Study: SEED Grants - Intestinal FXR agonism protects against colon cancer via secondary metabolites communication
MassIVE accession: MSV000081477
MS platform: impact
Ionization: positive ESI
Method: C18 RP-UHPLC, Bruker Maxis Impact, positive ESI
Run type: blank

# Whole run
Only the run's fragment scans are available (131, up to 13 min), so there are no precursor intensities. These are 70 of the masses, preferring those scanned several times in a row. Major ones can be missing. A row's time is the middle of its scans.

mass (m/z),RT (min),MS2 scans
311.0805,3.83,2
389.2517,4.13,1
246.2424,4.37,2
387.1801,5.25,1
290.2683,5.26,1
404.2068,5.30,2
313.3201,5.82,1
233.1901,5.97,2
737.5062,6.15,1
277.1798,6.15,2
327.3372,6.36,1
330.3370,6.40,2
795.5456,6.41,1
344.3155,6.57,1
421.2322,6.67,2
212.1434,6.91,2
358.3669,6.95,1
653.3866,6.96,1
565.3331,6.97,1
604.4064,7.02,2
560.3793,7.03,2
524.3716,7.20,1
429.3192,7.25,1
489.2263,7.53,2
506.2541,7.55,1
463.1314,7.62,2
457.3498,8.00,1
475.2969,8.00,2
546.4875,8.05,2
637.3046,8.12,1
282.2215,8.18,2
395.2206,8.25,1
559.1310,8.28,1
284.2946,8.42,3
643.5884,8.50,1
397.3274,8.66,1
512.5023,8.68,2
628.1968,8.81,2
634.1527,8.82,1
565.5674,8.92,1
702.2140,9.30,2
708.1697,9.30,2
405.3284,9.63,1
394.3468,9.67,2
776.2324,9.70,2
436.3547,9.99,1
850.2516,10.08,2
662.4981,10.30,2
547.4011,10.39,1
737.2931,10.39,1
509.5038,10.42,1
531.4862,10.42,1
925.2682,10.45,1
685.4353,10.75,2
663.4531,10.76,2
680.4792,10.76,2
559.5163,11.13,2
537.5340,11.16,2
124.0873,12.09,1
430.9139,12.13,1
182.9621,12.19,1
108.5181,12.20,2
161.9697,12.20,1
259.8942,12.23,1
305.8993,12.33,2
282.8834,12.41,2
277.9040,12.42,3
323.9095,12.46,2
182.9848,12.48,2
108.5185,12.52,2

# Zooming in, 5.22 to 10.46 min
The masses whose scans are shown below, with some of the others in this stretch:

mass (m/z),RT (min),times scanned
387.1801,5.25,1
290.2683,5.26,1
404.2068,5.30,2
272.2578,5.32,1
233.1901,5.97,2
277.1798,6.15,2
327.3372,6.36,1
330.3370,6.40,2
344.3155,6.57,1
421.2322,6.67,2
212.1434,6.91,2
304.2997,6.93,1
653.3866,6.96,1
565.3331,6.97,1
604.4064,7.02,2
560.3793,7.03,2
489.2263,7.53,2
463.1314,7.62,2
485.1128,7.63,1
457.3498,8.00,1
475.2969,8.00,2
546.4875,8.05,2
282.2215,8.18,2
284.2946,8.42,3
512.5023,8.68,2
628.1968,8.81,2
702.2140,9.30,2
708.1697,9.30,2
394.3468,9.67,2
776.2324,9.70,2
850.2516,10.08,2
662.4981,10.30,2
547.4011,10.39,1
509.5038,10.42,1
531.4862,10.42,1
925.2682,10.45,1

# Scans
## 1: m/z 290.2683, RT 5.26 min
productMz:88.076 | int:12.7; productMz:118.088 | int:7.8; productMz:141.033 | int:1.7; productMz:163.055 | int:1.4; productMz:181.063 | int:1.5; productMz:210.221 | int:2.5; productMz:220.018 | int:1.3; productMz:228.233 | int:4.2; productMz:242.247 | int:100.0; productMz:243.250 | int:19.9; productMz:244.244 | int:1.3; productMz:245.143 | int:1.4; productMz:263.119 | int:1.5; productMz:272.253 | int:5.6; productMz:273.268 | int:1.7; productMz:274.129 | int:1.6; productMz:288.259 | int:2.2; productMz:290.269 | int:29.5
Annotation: Best ion formula, uncertain: C16H36NO3+. The call may need more than this one scan.
Candidates for C16H36NO3 [M]+, with the chance of each: dodecyl-hydroxy-bis(2-hydroxyethyl)azanium, CCCCCCCCCCCC[N+](O)(CCO)CCO, p=27%; something else, p=73%
Fragment ions: m/z 88.076 C4H10NO+; m/z 242.247 C15H32NO+; m/z 290.269 C16H36NO3+ precursor

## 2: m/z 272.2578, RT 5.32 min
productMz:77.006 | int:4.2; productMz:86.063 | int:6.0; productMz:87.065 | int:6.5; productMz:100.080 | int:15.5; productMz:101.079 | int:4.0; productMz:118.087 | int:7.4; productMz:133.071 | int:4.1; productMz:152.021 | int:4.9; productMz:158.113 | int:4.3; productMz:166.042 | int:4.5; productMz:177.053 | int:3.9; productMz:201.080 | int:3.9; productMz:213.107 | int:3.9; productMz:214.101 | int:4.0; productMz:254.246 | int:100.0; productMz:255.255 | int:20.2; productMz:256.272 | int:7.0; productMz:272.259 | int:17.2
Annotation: Ion formula C16H34NO2+; adduct and structure open. A better scan would help confirm this.
Fragment ions: m/z 254.246 C16H32NO+; m/z 272.259 C16H34NO2+ precursor

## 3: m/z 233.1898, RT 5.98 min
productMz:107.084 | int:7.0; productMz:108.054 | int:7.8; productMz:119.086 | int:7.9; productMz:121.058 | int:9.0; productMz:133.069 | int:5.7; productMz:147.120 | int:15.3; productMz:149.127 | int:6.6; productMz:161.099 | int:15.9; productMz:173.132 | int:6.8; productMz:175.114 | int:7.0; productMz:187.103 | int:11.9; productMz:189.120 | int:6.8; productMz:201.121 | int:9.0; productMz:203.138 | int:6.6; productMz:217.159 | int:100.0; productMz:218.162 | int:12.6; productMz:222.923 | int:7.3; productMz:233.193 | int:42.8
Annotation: Best ion formula, uncertain: C16H25O+.
Fragment ions: m/z 107.084 C8H11+; m/z 119.086 C9H11+; m/z 173.132 C13H17+; m/z 217.159 C15H21O+

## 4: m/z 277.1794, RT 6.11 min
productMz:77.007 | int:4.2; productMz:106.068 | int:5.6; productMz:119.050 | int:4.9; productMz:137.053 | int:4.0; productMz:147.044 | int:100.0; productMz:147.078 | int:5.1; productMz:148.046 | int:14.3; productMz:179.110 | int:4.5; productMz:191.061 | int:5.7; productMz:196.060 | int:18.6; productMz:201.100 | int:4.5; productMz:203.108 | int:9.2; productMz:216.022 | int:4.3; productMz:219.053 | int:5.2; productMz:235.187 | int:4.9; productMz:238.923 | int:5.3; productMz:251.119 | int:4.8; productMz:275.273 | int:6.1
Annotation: C17H25O3+; most likely C17H24O3 as [M+H]+. No structure assigned. Class: Cinnamic acids and derivatives.
Fragment ions: m/z 147.044 C9H7O2+

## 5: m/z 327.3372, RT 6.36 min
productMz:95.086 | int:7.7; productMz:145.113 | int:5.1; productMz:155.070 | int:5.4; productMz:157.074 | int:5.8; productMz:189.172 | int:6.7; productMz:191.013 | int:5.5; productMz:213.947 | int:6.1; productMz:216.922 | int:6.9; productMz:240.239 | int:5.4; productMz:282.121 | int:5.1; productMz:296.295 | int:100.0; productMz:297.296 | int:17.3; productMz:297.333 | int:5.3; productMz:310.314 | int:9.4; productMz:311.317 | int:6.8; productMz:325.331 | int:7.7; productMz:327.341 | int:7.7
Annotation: C20H43N2O+; most likely C20H42N2O as [M+H]+. No structure assigned. A better scan would help confirm this.
Fragment ions: m/z 296.295 C19H38NO+

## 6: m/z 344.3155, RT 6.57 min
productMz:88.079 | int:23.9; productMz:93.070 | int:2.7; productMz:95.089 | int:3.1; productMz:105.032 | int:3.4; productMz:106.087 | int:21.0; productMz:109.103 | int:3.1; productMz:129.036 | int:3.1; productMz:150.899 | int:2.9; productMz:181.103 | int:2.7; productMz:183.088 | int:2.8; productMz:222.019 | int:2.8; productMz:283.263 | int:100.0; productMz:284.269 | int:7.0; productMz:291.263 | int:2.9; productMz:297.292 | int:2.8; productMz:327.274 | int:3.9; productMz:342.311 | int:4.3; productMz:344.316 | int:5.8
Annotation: Fragments with one fitting formula: 106.087 C4H12NO2+. Formula candidates: C20H42NO3+ 0.47.

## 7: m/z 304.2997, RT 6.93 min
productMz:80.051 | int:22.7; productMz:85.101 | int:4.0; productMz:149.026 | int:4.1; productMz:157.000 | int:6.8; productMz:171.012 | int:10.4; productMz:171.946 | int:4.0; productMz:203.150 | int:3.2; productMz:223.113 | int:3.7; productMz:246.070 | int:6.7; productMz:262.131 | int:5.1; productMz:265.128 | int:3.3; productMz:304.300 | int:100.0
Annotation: Best ion formula, uncertain: C21H38N+.

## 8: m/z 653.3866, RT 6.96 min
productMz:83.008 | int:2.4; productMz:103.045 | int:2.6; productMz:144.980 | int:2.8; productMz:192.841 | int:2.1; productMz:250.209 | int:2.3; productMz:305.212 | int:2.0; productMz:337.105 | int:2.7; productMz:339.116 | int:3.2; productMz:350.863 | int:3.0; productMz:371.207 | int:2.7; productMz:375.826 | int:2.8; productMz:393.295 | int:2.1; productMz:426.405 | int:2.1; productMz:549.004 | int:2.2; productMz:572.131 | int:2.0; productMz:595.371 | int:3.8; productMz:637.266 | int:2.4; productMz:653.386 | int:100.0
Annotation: Best ion formula, uncertain: C33H58NaO11+. Another ion of the same compound would help confirm this.

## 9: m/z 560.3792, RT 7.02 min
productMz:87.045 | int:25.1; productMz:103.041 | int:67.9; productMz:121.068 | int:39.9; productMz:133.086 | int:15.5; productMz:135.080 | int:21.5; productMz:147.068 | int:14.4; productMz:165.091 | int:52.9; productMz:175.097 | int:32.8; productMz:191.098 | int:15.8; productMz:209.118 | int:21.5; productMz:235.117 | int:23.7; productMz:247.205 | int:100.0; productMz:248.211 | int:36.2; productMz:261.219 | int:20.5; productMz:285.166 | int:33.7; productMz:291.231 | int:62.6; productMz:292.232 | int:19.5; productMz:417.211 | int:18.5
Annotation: Fragments with one fitting formula: 135.080 C9H11O+, 133.086 C6H13O3+, 87.045 C4H7O2+. Often a marker: 133.086 (polyethylene glycol unit); isomers are possible.

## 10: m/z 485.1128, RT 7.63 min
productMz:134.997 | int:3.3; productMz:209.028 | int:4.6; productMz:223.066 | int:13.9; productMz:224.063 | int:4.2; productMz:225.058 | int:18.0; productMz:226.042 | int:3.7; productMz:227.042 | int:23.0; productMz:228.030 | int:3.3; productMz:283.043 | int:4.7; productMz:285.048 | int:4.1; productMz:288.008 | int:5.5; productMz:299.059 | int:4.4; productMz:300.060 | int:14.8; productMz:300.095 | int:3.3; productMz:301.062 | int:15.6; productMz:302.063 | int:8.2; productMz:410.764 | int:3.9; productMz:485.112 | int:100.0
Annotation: Best ion formula, uncertain: C23H21F3N2NaO3S+. Another ion of the same compound would help confirm this.
Fragment ions: m/z 225.058 C11H13O3S+; m/z 228.030 C7H9F3NO2S+; m/z 283.043 C16H11O3S+; m/z 485.112 C23H21F3N2NaO3S+ precursor

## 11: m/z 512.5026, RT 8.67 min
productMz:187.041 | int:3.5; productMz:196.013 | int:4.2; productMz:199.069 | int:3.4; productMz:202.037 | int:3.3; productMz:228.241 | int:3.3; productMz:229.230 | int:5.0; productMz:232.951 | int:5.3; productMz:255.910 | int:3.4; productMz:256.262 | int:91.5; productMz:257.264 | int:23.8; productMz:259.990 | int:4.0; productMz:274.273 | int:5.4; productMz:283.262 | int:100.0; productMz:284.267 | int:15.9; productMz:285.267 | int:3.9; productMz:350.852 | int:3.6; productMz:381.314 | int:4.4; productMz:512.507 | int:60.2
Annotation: Formula candidates: C32H66NO3+ 0.65. If right, neutral C32H65NO3, [M+H]+. Assuming C32H66NO3+: peaks explained: 283.262 C18H35O2+, 274.273 C16H36NO2+, 256.262 C16H34NO+.

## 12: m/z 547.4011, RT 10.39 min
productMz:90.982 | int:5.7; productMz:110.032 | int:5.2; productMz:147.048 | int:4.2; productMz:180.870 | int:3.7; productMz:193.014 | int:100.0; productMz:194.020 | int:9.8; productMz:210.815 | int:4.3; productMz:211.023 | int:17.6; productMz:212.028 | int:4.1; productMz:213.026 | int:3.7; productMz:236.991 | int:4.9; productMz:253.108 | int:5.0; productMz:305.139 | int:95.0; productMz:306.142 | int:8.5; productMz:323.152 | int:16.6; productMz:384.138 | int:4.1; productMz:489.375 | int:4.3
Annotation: C33H55O6+; most likely C33H54O6 as [M+H]+. No structure assigned. Class: Benzene and substituted derivatives.
Candidates for C33H54O6 [M+H]+, with the chance of each: Tris(2-ethylhexyl)trimellitate, CCCCC(CC)COC(=O)c1ccc(C(=O)OCC(CC)CCCC)c(C(=O)OCC(CC)CCCC)c1, p=27%; trioctyl benzene-1,2,4-tricarboxylate, CCCCCCCCOC(=O)c1ccc(C(=O)OCCCCCCCC)c(C(=O)OCCCCCCCC)c1, p=19%; tris(6-methylheptyl) benzene-1,2,4-tricarboxylate, CC(C)CCCCCOC(=O)c1ccc(C(=O)OCCCCCC(C)C)c(C(=O)OCCCCCC(C)C)c1, p=5%; trioctan-2-yl benzene-1,2,4-tricarboxylate, CCCCCCC(C)OC(=O)c1ccc(C(=O)OC(C)CCCCCC)c(C(=O)OC(C)CCCCCC)c1, p=4%; something else, p=45%
Fragment ions: m/z 193.014 C9H5O5+; m/z 211.023 C9H7O6+; m/z 305.139 C17H21O5+

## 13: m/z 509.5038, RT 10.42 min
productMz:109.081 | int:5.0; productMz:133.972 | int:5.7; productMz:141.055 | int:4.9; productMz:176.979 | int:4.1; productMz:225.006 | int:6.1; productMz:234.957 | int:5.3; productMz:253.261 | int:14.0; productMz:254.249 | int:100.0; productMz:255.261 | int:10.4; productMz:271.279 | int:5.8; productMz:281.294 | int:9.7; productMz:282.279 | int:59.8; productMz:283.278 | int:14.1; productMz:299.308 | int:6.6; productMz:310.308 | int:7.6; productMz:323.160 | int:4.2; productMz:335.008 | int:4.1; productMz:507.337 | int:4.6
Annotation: [M+H]+ of C32H64N2O2; probably N-[2-(tetradecanoylamino)ethyl]hexadecanamide, CCCCCCCCCCCCCCCC(=O)NCCNC(=O)CCCCCCCCCCCCC or a near isomer. Class: Fatty Acyls. A better scan would help confirm this.
Fragment ions: m/z 254.249 C16H32NO+; m/z 281.294 C18H37N2+; m/z 282.279 C18H36NO+; m/z 310.308 C20H40NO+

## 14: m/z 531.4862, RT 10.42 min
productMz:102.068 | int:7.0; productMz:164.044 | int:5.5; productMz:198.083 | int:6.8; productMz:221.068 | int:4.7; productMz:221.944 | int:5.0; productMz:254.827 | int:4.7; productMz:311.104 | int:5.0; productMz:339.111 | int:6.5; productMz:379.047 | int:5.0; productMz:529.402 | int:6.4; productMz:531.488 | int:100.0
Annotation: Elutes with scan 13, and the two masses fit one molecule, C32H64N2O2, as [M+H]+ there and [M+Na]+ here. The ion is then C32H64N2NaO2+.

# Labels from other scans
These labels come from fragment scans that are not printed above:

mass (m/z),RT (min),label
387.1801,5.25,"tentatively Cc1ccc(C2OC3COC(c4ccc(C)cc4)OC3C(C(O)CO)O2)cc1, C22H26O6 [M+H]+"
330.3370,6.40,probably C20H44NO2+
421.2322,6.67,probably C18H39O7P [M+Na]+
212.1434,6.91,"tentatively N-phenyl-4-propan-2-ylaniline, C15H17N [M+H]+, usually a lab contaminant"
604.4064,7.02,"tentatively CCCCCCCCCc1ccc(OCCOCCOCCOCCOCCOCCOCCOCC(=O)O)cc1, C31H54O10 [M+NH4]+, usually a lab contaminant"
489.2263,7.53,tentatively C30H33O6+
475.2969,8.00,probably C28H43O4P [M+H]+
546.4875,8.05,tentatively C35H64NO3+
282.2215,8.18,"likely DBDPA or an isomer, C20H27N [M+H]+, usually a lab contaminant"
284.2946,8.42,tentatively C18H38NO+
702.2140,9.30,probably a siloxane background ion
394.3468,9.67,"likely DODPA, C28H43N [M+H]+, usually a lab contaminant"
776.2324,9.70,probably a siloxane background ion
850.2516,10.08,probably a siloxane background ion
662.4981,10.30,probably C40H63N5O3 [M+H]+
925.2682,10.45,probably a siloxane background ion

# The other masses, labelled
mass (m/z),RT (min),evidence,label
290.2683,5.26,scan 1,tentatively C16H36NO3+
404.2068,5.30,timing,probably [M+NH4]+ of the molecule that gives 387.1801 (C22H26O6)
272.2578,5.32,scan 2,probably C16H34NO2+
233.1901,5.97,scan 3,tentatively C16H25O+
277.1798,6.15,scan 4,probably C17H24O3 [M+H]+
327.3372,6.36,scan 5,probably C20H42N2O [M+H]+
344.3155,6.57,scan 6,no label
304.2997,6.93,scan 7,tentatively C21H38N+
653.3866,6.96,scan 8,tentatively C33H58NaO11+
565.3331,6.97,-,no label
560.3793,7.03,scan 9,no label
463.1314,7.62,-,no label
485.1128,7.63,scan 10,tentatively C23H21F3N2NaO3S+
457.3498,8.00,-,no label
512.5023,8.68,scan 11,no label
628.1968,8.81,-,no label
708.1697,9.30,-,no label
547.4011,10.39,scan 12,probably C33H54O6 [M+H]+
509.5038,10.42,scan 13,"likely N-[2-(tetradecanoylamino)ethyl]hexadecanamide or an isomer, C32H64N2O2 [M+H]+, usually a lab contaminant"
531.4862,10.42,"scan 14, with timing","probably [M+Na]+ of the molecule that gives 509.5038 (C32H64N2O2), usually a lab contaminant"

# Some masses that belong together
- At 5.25 min, 2 masses probably come from one molecule, tentatively Cc1ccc(C2OC3COC(c4ccc(C)cc4)OC3C(C(O)CO)O2)cc1 (C22H26O6): 387.1801 [M+H]+ and 404.2068 [M+NH4]+.
- At 10.42 min, 2 masses probably come from one molecule, likely N-[2-(tetradecanoylamino)ethyl]hexadecanamide or an isomer (C32H64N2O2), usually a lab contaminant: 509.5038 [M+H]+ and 531.4862 [M+Na]+.